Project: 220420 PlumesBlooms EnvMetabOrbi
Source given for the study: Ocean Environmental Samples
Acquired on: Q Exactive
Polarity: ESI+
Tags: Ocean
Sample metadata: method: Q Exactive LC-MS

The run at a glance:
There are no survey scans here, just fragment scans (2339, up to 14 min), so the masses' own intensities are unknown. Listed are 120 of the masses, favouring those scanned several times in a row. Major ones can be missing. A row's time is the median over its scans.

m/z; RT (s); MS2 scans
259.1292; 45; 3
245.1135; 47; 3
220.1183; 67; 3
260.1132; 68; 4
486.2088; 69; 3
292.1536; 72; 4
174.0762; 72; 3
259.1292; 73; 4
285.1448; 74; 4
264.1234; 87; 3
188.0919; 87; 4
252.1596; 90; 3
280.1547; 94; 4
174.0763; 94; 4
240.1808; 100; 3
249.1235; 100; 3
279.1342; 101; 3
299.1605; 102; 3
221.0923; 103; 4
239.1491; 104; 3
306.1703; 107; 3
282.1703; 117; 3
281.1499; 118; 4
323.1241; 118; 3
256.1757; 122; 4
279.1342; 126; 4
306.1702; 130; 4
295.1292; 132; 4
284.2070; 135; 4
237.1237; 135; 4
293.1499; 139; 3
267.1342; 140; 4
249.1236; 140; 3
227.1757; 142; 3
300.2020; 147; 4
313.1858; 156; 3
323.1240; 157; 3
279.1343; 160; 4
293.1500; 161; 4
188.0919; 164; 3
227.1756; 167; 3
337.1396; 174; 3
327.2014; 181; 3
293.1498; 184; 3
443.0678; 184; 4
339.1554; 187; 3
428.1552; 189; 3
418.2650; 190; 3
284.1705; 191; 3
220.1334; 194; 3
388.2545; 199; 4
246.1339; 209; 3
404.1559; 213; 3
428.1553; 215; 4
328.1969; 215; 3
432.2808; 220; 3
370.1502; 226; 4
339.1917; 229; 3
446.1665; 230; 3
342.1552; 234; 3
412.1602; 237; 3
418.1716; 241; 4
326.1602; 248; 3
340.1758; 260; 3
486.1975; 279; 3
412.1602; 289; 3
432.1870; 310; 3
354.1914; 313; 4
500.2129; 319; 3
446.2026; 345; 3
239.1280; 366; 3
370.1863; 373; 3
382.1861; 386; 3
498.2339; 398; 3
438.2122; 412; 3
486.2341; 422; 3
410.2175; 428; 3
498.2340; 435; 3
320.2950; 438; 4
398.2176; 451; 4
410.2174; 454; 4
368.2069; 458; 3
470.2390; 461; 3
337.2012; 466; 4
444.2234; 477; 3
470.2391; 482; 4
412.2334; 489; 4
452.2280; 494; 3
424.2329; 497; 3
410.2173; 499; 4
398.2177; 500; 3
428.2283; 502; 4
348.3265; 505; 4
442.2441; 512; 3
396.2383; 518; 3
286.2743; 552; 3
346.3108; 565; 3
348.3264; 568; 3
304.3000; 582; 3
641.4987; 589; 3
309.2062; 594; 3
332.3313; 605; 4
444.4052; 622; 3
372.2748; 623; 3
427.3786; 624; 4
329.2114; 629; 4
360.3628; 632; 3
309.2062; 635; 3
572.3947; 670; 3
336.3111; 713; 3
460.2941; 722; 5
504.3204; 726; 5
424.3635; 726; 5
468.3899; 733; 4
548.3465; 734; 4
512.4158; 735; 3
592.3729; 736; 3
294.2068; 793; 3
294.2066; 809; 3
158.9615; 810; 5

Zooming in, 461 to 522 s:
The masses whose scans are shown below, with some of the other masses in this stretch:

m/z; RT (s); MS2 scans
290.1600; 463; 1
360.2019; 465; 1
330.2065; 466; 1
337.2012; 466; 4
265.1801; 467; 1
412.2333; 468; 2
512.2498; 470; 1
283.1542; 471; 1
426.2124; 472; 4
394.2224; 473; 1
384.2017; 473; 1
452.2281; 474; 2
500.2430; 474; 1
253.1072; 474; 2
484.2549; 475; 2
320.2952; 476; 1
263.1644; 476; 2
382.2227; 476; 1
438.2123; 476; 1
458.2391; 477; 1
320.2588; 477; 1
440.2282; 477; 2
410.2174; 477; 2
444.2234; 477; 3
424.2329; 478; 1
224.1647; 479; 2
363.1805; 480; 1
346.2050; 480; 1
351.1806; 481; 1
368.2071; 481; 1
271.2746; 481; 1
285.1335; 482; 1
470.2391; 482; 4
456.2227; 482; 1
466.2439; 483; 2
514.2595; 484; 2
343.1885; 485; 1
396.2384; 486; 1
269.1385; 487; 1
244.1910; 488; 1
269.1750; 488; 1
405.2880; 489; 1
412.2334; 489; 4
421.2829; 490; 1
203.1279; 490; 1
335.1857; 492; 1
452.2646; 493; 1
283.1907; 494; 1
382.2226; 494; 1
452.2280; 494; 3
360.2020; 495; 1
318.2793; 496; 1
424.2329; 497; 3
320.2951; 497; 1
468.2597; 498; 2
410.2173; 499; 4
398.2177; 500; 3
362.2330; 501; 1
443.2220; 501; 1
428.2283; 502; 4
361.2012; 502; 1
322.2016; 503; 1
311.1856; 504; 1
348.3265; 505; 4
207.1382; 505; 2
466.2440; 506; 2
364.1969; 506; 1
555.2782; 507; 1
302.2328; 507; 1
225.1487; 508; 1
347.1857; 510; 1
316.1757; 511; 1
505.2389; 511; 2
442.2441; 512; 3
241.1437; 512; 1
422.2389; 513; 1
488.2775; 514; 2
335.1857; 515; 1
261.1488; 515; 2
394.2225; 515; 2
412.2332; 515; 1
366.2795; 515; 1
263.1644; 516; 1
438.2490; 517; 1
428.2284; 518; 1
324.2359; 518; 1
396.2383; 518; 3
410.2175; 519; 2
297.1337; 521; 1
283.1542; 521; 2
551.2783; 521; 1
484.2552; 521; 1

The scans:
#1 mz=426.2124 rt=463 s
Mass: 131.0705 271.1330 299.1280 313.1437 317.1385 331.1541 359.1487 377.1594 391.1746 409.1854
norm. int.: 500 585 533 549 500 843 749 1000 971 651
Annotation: Likely formula C21H28O8 ([M+NH4]+, ion C21H32NO8+).
Peaks: 131.0705 C6H11O3+; 299.1280 C18H19O4+; 313.1437 C19H21O4+; 317.1385 C18H21O5+; 331.1541 C19H23O5+; 359.1487 C20H23O6+; 377.1594 C20H25O7+; 391.1746 C21H27O7+ (loss of H2O + NH3); 409.1854 C21H29O8+ (loss of NH3)

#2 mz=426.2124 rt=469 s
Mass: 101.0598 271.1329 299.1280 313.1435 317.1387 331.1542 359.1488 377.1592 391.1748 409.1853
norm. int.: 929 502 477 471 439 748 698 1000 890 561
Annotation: Likely formula C21H28O8 ([M+NH4]+, ion C21H32NO8+).
Peaks: 101.0598 C5H9O2+; 299.1280 C18H19O4+; 313.1435 C19H21O4+; 317.1387 C18H21O5+; 331.1542 C19H23O5+; 359.1488 C20H23O6+; 377.1592 C20H25O7+; 391.1748 C21H27O7+ (loss of H2O + NH3); 409.1853 C21H29O8+ (loss of NH3)

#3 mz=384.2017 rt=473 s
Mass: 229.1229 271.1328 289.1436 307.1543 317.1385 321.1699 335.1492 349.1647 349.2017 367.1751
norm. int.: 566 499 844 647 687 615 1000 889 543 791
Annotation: Likely formula C19H26O7 ([M+NH4]+, ion C19H30NO7+).
Peaks: 271.1328 C17H19O3+; 289.1436 C17H21O4+; 307.1543 C17H23O5+ (loss of C2H7NO2); 317.1385 C18H21O5+; 321.1699 C18H25O5+ (loss of CH5NO2); 335.1492 C18H23O6+; 349.1647 C19H25O6+ (loss of H2O + NH3); 367.1751 C19H27O7+ (loss of NH3)

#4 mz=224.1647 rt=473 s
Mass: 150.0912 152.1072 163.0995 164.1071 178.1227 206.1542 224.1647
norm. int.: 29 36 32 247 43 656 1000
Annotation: The ion is C13H22NO2+.
Peaks: 150.0912 C9H12NO+ (loss of C4H10O); 152.1072 C9H14NO+ (loss of C4H8O); 164.1071 C10H14NO+ (loss of C3H8O); 178.1227 C11H16NO+ (loss of C2H6O); 206.1542 C13H20NO+ (loss of H2O); 224.1647 precursor

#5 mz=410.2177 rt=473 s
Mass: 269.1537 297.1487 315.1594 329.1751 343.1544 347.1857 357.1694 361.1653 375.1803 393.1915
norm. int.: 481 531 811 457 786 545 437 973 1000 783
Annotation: Likely formula C21H28O7 ([M+NH4]+, ion C21H32NO7+).
Peaks: 269.1537 C18H21O2+; 297.1487 C19H21O3+; 315.1594 C19H23O4+; 329.1751 C20H25O4+; 343.1544 C20H23O5+; 347.1857 C20H27O5+ (loss of CH5NO2); 357.1694 C21H25O5+ (loss of 2 H2O + NH3); 361.1653 C20H25O6+; 375.1803 C21H27O6+ (loss of H2O + NH3); 393.1915 C21H29O7+ (loss of NH3)

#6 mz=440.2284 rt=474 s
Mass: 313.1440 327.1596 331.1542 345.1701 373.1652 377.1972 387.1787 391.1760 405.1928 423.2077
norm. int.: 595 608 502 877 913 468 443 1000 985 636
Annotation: The ion is C22H34NO8+.
Peaks: 313.1440 C19H21O4+; 327.1596 C20H23O4+; 331.1542 C19H23O5+; 345.1701 C20H25O5+; 373.1652 C21H25O6+; 377.1972 C21H29O6+ (loss of CH5NO2); 391.1760 C21H27O7+

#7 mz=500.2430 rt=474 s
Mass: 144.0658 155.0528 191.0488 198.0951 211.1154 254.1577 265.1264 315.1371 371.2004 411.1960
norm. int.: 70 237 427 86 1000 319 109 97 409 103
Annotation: Mass differences fit C5H7NO3 to 371.2004. Candidate ion formulas, none certain: C23H38N3O7S+, score 0.52. Top candidate: [M+H]+ of C23H37N3O7S. If C23H38N3O7S+: fragment formulas: 411.1960 C20H31N2O5S+, 371.2004 C18H31N2O4S+, 315.1371 C14H23N2O4S+, 265.1264 C15H21O2S+, 254.1577 C14H24NOS+, 211.1154 C12H19OS+, 198.0951 C10H16NOS+, 155.0528 C8H11OS+, 144.0658 C6H10NO3+.

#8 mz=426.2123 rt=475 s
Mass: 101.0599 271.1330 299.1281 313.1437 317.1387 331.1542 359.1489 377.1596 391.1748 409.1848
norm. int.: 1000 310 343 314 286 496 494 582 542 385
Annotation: Likely formula C21H28O8 ([M+NH4]+, ion C21H32NO8+).
Peaks: 101.0599 C5H9O2+; 299.1281 C18H19O4+; 313.1437 C19H21O4+; 317.1387 C18H21O5+; 331.1542 C19H23O5+; 359.1489 C20H23O6+; 377.1596 C20H25O7+; 391.1748 C21H27O7+ (loss of H2O + NH3); 409.1848 C21H29O8+ (loss of NH3)

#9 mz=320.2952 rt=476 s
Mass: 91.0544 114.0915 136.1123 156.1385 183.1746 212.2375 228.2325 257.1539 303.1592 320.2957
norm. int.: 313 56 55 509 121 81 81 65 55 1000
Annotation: The ion is C21H38NO+. Likely class: Benzene and substituted derivatives.
Peaks: 91.0544 C7H7+; 114.0915 C6H12NO+; 136.1123 C9H14N+; 156.1385 C9H18NO+; 183.1746 C12H23O+; 212.2375 C14H30N+; 228.2325 C14H30NO+ (loss of C7H8); 320.2957 precursor
Candidates for C21H38NO [M]+, with the chance of each: 18% benzyl-(2-hydroxydodecyl)-dimethylazanium, CCCCCCCCCCC(O)C[N+](C)(C)Cc1ccccc1; 3% CCCCCCCCCCCC(O)[N+](C)(C)Cc1ccccc1 (in silico); 79% something else

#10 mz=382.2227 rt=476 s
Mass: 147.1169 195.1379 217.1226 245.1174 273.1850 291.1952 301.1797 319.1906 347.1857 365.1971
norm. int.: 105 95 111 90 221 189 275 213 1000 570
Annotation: Likely formula C20H28O6 ([M+NH4]+, ion C20H32NO6+).
Peaks: 147.1169 C11H15+; 195.1379 C12H19O2+; 217.1226 C14H17O2+; 273.1850 C18H25O2+; 291.1952 C18H27O3+ (loss of C2H5NO3); 301.1797 C19H25O3+; 319.1906 C19H27O4+ (loss of CH5NO2); 347.1857 C20H27O5+ (loss of H2O + NH3); 365.1971 C20H29O6+ (loss of NH3)

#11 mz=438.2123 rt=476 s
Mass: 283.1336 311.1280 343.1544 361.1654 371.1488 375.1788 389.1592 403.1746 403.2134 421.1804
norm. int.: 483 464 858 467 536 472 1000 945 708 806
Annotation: Likely formula C22H28O8 ([M+NH4]+, ion C22H32NO8+). Likely class: Prenol lipids.
Peaks: 311.1280 C19H19O4+; 343.1544 C20H23O5+; 361.1654 C20H25O6+ (loss of C2H7NO2); 371.1488 C21H23O6+; 389.1592 C21H25O7+; 403.1746 C22H27O7+ (loss of H2O + NH3)

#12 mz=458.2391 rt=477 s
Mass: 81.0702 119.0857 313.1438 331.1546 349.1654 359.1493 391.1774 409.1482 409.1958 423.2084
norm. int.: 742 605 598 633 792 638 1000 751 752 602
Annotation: Likely formula C22H32O9 ([M+NH4]+, ion C22H36NO9+).
Peaks: 81.0702 C6H9+; 119.0857 C9H11+; 313.1438 C19H21O4+; 331.1546 C19H23O5+; 349.1654 C19H25O6+; 359.1493 C20H23O6+

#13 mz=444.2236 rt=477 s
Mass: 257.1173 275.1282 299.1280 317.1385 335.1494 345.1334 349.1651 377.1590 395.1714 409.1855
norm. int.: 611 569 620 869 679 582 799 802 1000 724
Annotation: Likely formula C21H30O9 ([M+NH4]+, ion C21H34NO9+).
Peaks: 299.1280 C18H19O4+; 317.1385 C18H21O5+; 335.1494 C18H23O6+; 345.1334 C19H21O6+; 349.1651 C19H25O6+; 377.1590 C20H25O7+; 395.1714 C20H27O8+; 409.1855 C21H29O8+ (loss of H2O + NH3)

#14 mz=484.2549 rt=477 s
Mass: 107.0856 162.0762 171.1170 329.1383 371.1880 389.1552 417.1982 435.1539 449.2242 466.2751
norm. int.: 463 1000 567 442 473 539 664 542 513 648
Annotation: Ion formula probably C24H38NO9+.

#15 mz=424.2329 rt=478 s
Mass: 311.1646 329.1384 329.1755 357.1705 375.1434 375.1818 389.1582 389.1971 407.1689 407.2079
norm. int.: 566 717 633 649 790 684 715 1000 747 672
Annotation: Likely formula C22H30O7 ([M+NH4]+, ion C22H34NO7+).
Peaks: 311.1646 C20H23O3+; 329.1384 C19H21O5+; 329.1755 C20H25O4+; 357.1705 C21H25O5+; 375.1818 C21H27O6+; 389.1971 C22H29O6+ (loss of H2O + NH3); 407.2079 C22H31O7+ (loss of NH3)

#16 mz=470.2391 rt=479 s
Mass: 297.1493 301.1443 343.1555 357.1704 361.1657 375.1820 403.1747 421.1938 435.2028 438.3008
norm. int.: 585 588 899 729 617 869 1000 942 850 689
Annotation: Likely formula C23H32O9 ([M+NH4]+, ion C23H36NO9+).
Peaks: 343.1555 C20H23O5+; 357.1704 C21H25O5+; 361.1657 C20H25O6+; 403.1747 C22H27O7+; 435.2028 C23H31O8+ (loss of H2O + NH3)

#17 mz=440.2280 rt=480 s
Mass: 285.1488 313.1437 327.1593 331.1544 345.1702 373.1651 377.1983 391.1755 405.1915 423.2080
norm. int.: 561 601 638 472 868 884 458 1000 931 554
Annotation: Likely formula C22H30O8 ([M+NH4]+, ion C22H34NO8+).
Peaks: 313.1437 C19H21O4+; 327.1593 C20H23O4+; 331.1544 C19H23O5+; 345.1702 C20H25O5+; 373.1651 C21H25O6+; 391.1755 C21H27O7+; 405.1915 C22H29O7+ (loss of H2O + NH3)

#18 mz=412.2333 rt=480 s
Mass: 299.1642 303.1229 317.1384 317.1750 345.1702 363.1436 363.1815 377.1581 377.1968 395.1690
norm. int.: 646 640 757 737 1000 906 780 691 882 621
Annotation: Likely formula C21H30O7 ([M+NH4]+, ion C21H34NO7+).
Peaks: 299.1642 C19H23O3+; 317.1384 C18H21O5+; 317.1750 C19H25O4+; 345.1702 C20H25O5+; 363.1815 C20H27O6+; 377.1968 C21H29O6+ (loss of H2O + NH3)

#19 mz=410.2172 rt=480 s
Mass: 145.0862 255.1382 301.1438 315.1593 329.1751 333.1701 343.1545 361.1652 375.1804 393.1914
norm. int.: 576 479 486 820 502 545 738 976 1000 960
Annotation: Likely formula C21H28O7 ([M+NH4]+, ion C21H32NO7+).
Peaks: 145.0862 C7H13O3+; 301.1438 C18H21O4+; 315.1593 C19H23O4+; 329.1751 C20H25O4+; 333.1701 C19H25O5+ (loss of C2H7NO2); 343.1545 C20H23O5+; 361.1652 C20H25O6+; 375.1804 C21H27O6+ (loss of H2O + NH3); 393.1914 C21H29O7+ (loss of NH3)

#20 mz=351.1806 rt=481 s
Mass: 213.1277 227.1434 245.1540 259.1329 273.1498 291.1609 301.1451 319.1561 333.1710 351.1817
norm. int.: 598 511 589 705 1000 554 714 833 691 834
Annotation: Likely formula C19H26O6 ([M+H]+, ion C19H27O6+).
Peaks: 213.1277 C15H17O+; 227.1434 C16H19O+; 245.1540 C16H21O2+; 259.1329 C16H19O3+ (loss of C3H8O3); 333.1710 C19H25O5+ (loss of H2O); 351.1817 precursor

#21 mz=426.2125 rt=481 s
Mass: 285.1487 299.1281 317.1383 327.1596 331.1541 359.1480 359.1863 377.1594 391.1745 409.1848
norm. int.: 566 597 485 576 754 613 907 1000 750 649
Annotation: Likely formula C21H28O8 ([M+NH4]+, ion C21H32NO8+).
Peaks: 285.1487 C18H21O3+; 299.1281 C18H19O4+; 317.1383 C18H21O5+; 327.1596 C20H23O4+; 331.1541 C19H23O5+; 377.1594 C20H25O7+; 391.1745 C21H27O7+ (loss of H2O + NH3); 409.1848 C21H29O8+ (loss of NH3)

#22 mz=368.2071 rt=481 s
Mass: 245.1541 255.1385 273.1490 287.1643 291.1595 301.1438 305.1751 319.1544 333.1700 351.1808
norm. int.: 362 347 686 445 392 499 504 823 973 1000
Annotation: Elutes with scan 20, and the two masses fit one molecule, C19H26O6, as [M+H]+ there and [M+NH4]+ here. So this ion is probably C19H30NO6+.
Peaks: 245.1541 C16H21O2+; 255.1385 C17H19O2+; 273.1490 C17H21O3+; 287.1643 C18H23O3+; 291.1595 C17H23O4+ (loss of C2H7NO2); 301.1438 C18H21O4+; 305.1751 C18H25O4+ (loss of CH5NO2); 319.1544 C18H23O5+; 333.1700 C19H25O5+ (loss of H2O + NH3); 351.1808 C19H27O6+ (loss of NH3)

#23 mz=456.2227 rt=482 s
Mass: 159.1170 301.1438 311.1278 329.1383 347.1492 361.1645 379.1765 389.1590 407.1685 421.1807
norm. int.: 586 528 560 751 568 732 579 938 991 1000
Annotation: Likely formula C22H30O9 ([M+NH4]+, ion C22H34NO9+).
Peaks: 159.1170 C12H15+; 311.1278 C19H19O4+; 329.1383 C19H21O5+; 347.1492 C19H23O6+; 361.1645 C20H25O6+; 379.1765 C20H27O7+ (loss of C2H7NO2); 389.1590 C21H25O7+

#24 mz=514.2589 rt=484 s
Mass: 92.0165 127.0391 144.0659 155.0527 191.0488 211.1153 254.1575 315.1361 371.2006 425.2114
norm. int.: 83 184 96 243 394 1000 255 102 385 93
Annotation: Candidate ion formulas, none certain: C24H40N3O7S+, score 0.54. Top candidate: [M+H]+ of C24H39N3O7S. If C24H40N3O7S+: assigned ions: 425.2114 C21H33N2O5S+, 371.2006 C18H31N2O4S+, 254.1575 C14H24NOS+, 211.1153 C12H19OS+, 155.0527 C8H11OS+, 144.0659 C6H10NO3+, 127.0391 C6H7O3+, 92.0165 C2H6NOS+.

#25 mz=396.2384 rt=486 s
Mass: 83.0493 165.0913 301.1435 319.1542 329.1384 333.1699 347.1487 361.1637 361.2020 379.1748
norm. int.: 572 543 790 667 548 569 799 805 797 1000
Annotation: Likely formula C21H30O6 ([M+NH4]+, ion C21H34NO6+).
Peaks: 83.0493 C5H7O+; 165.0913 C10H13O2+; 301.1435 C18H21O4+; 319.1542 C18H23O5+; 333.1699 C19H25O5+; 361.2020 C21H29O5+ (loss of H2O + NH3)

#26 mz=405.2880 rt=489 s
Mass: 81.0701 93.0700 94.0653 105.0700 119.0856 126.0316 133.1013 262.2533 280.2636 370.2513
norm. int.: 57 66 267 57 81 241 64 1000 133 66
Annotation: Ion formula probably C20H42N2O4P+.
Peaks: 81.0701 C6H9+; 93.0700 C7H9+; 94.0653 C6H8N+; 105.0700 C8H9+; 119.0856 C9H11+; 126.0316 C2H9NO3P+; 133.1013 C10H13+; 262.2533 C18H32N+; 280.2636 C18H34NO+; 370.2513 C20H37NO3P+ (loss of H2O + NH3)
Candidates for C20H41N2O4P [M+H]+, with the chance of each: 13% CCCCCCCCCC=CCCC=CC(O)C(N)COP(=O)(O)CCN (in silico); 87% something else

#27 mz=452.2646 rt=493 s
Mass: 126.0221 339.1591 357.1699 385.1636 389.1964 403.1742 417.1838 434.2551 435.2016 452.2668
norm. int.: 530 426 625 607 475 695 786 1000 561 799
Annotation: Ion formula probably C24H38NO7+.

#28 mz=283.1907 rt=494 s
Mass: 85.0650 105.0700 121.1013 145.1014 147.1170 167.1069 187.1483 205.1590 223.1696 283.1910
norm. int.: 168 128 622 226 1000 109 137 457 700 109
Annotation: Likely formula C16H26O4 ([M+H]+, ion C16H27O4+).
Peaks: 85.0650 C5H9O+; 105.0700 C8H9+; 121.1013 C9H13+; 145.1014 C11H13+; 147.1170 C11H15+; 167.1069 C10H15O2+; 187.1483 C14H19+; 205.1590 C14H21O+ (loss of C2H6O3); 223.1696 C14H23O2+ (loss of C2H4O2); 283.1910 precursor

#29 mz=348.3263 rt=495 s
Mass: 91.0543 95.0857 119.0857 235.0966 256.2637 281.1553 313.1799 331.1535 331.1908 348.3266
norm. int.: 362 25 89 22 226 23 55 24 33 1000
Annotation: Likely formula C23H42NO ([M]+, ion C23H42NO+). Likely class: Benzene and substituted derivatives.
Peaks: 91.0543 C7H7+; 95.0857 C7H11+; 119.0857 C9H11+; 256.2637 C16H34NO+ (loss of C7H8); 348.3266 precursor
Candidates for C23H42NO [M]+, with the chance of each: 11% CCCCCCCCCCCCC(O)C[N+](C)(C)Cc1ccccc1 (in silico); 89% something else

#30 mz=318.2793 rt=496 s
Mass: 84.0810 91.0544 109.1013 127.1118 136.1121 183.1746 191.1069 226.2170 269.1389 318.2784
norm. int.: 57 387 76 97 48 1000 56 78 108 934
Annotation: Likely formula C21H36NO ([M]+, ion C21H36NO+). Likely class: Benzene and substituted derivatives.
Peaks: 84.0810 C5H10N+; 91.0544 C7H7+; 109.1013 C8H13+; 127.1118 C8H15O+; 136.1121 C9H14N+; 183.1746 C12H23O+; 226.2170 C14H28NO+ (loss of C7H8); 318.2784 precursor
Candidates for C21H36NO [M]+, with the chance of each: 19% CCCCCCCC(=O)CCCC[N+](C)(C)Cc1ccccc1 (in silico); 81% something else

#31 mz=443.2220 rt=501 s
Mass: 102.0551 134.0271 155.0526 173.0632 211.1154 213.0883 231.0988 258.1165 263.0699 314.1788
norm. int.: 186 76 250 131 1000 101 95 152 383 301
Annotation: Mass differences fit C5H7NO3 to 314.1788. Low-mass fragments fit 102.0551 C4H8NO2+.

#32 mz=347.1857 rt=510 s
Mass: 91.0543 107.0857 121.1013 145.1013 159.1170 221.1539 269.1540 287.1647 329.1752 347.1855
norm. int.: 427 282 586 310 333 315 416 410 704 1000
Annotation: The ion is C20H27O5+.
Peaks: 91.0543 C7H7+; 107.0857 C8H11+; 121.1013 C9H13+; 145.1013 C11H13+; 159.1170 C12H15+; 221.1539 C14H21O2+; 269.1540 C18H21O2+ (loss of C2H6O3); 287.1647 C18H23O3+ (loss of C2H4O2); 329.1752 C20H25O4+ (loss of H2O); 347.1855 precursor

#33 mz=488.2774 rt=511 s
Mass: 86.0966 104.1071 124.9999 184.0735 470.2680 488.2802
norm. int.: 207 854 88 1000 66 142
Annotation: lysophosphatidylcholine; LPC 16:4; C24H42NO7P; [M+H]+.
Peaks: 86.0966 C5H12N+; 104.1071 C5H14NO+; 124.9999 C2H6O4P+; 184.0735 C5H15NO4P+; 470.2680 C24H41NO6P+ (loss of H2O); 488.2802 precursor

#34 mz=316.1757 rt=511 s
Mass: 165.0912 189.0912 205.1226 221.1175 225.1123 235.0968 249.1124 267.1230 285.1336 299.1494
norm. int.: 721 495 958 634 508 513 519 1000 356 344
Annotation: Likely formula C15H22O6 ([M+NH4]+, ion C15H26NO6+).
Peaks: 165.0912 C10H13O2+; 189.0912 C12H13O2+; 205.1226 C13H17O2+; 221.1175 C13H17O3+; 225.1123 C12H17O4+ (loss of C3H9NO2); 235.0968 C13H15O4+; 249.1124 C14H17O4+; 267.1230 C14H19O5+; 285.1336 C14H21O6+ (loss of CH5N); 299.1494 C15H23O6+ (loss of NH3)

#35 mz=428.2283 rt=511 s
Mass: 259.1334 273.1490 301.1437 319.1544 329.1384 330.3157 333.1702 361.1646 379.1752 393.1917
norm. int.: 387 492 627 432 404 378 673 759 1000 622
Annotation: Likely formula C21H30O8 ([M+NH4]+, ion C21H34NO8+).
Peaks: 301.1437 C18H21O4+; 319.1544 C18H23O5+; 329.1384 C19H21O5+; 333.1702 C19H25O5+; 361.1646 C20H25O6+; 379.1752 C20H27O7+; 393.1917 C21H29O7+ (loss of H2O + NH3)

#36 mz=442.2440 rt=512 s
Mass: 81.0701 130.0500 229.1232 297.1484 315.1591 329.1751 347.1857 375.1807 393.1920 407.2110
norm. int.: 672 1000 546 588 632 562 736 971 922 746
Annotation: The ion is C22H36NO8+.
Peaks: 81.0701 C6H9+; 229.1232 C15H17O2+; 297.1484 C19H21O3+; 315.1591 C19H23O4+; 329.1751 C20H25O4+; 347.1857 C20H27O5+; 375.1807 C21H27O6+; 393.1920 C21H29O7+

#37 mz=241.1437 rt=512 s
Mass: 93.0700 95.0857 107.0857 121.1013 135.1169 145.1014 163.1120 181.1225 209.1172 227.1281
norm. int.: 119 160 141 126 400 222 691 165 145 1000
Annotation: Likely formula C13H20O4 ([M+H]+, ion C13H21O4+).
Peaks: 93.0700 C7H9+; 95.0857 C7H11+; 107.0857 C8H11+; 121.1013 C9H13+; 135.1169 C10H15+; 145.1014 C11H13+; 163.1120 C11H15O+ (loss of C2H6O3); 181.1225 C11H17O2+ (loss of C2H4O2); 209.1172 C12H17O3+ (loss of CH4O); 227.1281 C12H19O4+ (loss of CH2)

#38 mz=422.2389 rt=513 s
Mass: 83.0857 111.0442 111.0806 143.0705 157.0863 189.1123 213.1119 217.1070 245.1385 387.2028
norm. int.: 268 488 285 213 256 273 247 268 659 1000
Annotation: Likely formula C19H32O9 ([M+NH4]+, ion C19H36NO9+).
Peaks: 83.0857 C6H11+; 111.0442 C6H7O2+; 111.0806 C7H11O+; 143.0705 C7H11O3+; 157.0863 C8H13O3+; 189.1123 C9H17O4+; 213.1119 C11H17O4+; 217.1070 C10H17O5+; 245.1385 C12H21O5+; 387.2028 C19H31O8+ (loss of H2O + NH3)

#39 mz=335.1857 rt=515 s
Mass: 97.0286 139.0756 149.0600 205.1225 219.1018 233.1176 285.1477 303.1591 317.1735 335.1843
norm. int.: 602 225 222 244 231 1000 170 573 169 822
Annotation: The ion is C19H27O5+.
Peaks: 97.0286 C5H5O2+; 139.0756 C8H11O2+; 149.0600 C9H9O2+; 205.1225 C13H17O2+; 219.1018 C13H15O3+; 233.1176 C14H17O3+; 303.1591 C18H23O4+ (loss of CH4O); 335.1843 precursor

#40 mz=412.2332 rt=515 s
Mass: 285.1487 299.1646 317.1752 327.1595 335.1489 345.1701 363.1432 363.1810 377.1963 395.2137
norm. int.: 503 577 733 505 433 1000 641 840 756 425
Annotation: Likely formula C21H30O7 ([M+NH4]+, ion C21H34NO7+).
Peaks: 285.1487 C18H21O3+; 299.1646 C19H23O3+; 317.1752 C19H25O4+; 327.1595 C20H23O4+; 335.1489 C18H23O6+; 345.1701 C20H25O5+; 363.1810 C20H27O6+; 377.1963 C21H29O6+ (loss of H2O + NH3)

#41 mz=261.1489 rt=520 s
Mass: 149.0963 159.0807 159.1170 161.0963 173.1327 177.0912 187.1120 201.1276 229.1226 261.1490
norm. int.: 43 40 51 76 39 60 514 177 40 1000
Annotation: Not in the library, but it fragments like Leucodin (CC1=C2C(=O)CC(C)=C2C2OC(=O)C(C)C2CC1) offset by +14.0157 = +CH2. Ion C16H21O3+, neutral C16H20O3. The link is tentative.
Peaks: 149.0963 C10H13O+; 159.0807 C11H11O+; 159.1170 C12H15+; 161.0963 C11H13O+; 173.1327 C13H17+ (loss of C3H4O3); 187.1120 C13H15O+ (loss of C3H6O2); 201.1276 C14H17O+ (loss of C2H4O2); 229.1226 C15H17O2+ (loss of CH4O); 261.1490 precursor

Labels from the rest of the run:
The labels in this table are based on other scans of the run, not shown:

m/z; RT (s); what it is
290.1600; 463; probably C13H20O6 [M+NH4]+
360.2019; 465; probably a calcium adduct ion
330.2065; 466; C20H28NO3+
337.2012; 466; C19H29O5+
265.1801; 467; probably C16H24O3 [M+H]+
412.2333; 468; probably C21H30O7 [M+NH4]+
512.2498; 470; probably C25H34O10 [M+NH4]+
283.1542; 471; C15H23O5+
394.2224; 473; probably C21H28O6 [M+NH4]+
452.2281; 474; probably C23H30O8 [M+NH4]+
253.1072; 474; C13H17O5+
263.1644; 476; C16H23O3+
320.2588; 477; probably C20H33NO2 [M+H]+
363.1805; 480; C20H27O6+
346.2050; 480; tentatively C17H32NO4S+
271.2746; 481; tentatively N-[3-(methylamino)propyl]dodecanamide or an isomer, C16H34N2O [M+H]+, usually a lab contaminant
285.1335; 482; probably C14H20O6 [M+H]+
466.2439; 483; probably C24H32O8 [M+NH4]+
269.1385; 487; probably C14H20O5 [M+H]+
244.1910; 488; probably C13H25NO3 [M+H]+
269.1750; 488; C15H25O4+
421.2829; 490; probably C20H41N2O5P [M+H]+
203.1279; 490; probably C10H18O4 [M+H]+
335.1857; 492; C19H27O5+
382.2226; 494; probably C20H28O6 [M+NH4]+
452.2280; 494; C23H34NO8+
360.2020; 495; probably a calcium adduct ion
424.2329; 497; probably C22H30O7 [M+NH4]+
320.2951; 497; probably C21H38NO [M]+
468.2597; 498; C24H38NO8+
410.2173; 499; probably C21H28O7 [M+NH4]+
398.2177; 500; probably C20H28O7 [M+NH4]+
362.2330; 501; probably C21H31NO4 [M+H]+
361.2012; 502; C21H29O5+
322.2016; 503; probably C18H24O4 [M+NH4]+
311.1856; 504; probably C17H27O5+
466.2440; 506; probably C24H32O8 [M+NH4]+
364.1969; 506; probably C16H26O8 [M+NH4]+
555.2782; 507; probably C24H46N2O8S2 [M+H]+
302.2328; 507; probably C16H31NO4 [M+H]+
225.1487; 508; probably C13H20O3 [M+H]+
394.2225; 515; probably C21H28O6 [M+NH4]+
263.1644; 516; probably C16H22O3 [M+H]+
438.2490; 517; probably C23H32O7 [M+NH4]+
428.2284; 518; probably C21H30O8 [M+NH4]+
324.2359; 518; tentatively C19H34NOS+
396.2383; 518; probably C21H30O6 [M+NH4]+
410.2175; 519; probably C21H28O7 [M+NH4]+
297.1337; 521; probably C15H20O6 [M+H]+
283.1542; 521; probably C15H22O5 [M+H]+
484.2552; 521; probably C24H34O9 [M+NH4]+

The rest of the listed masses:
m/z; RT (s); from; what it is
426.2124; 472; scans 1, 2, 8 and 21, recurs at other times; probably C21H28O8 [M+NH4]+ (perhaps background, or a peak's tail)
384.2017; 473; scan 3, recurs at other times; probably C19H26O7 [M+NH4]+ (perhaps background, or a peak's tail)
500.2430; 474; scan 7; unknown
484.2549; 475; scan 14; tentatively C24H38NO9+
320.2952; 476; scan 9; C21H38NO+
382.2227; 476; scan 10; probably C20H28O6 [M+NH4]+
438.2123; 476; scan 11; probably C22H28O8 [M+NH4]+
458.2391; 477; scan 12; probably C22H32O9 [M+NH4]+
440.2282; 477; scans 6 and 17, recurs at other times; probably C22H30O8 [M+NH4]+ (perhaps background, or a peak's tail)
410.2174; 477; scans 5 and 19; probably C21H28O7 [M+NH4]+
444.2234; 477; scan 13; probably C21H30O9 [M+NH4]+
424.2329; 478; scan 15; probably C22H30O7 [M+NH4]+
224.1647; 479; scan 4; C13H22NO2+
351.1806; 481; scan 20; probably C19H26O6 [M+H]+
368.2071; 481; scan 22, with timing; probably [M+NH4]+ of the molecule that gives 351.1806 (C19H26O6)
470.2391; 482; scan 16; probably C23H32O9 [M+NH4]+
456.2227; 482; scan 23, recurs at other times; probably C22H30O9 [M+NH4]+ (perhaps background, or a peak's tail)
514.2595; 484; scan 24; unknown
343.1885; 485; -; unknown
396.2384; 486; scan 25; probably C21H30O6 [M+NH4]+
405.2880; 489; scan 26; tentatively C20H42N2O4P+
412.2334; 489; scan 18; probably C21H30O7 [M+NH4]+
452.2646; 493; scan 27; tentatively C24H38NO7+
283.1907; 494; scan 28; probably C16H26O4 [M+H]+
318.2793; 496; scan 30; probably C21H36NO [M]+
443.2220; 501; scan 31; unknown
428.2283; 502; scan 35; probably C21H30O8 [M+NH4]+
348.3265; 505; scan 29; probably C23H42NO [M]+
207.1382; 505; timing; probably [M+H-H2O]+ of the molecule that gives 225.1487 (C13H20O3)
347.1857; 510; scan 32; C20H27O5+
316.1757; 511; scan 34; probably C15H22O6 [M+NH4]+
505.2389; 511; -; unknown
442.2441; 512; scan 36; C22H36NO8+
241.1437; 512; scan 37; probably C13H20O4 [M+H]+
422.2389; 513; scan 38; probably C19H32O9 [M+NH4]+
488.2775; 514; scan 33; LPC 16:4, C24H42NO7P [M+H]+
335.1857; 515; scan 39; C19H27O5+
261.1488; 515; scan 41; C16H21O3+
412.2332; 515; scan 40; probably C21H30O7 [M+NH4]+
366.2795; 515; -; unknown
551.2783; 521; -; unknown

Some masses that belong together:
- At 481 s, 2 masses probably come from one molecule, C19H26O6: 351.1806 [M+H]+ and 368.2071 [M+NH4]+.
- At 508 s, 2 masses probably come from one molecule, C13H20O3: 225.1487 [M+H]+ and 207.1382 [M+H-H2O]+.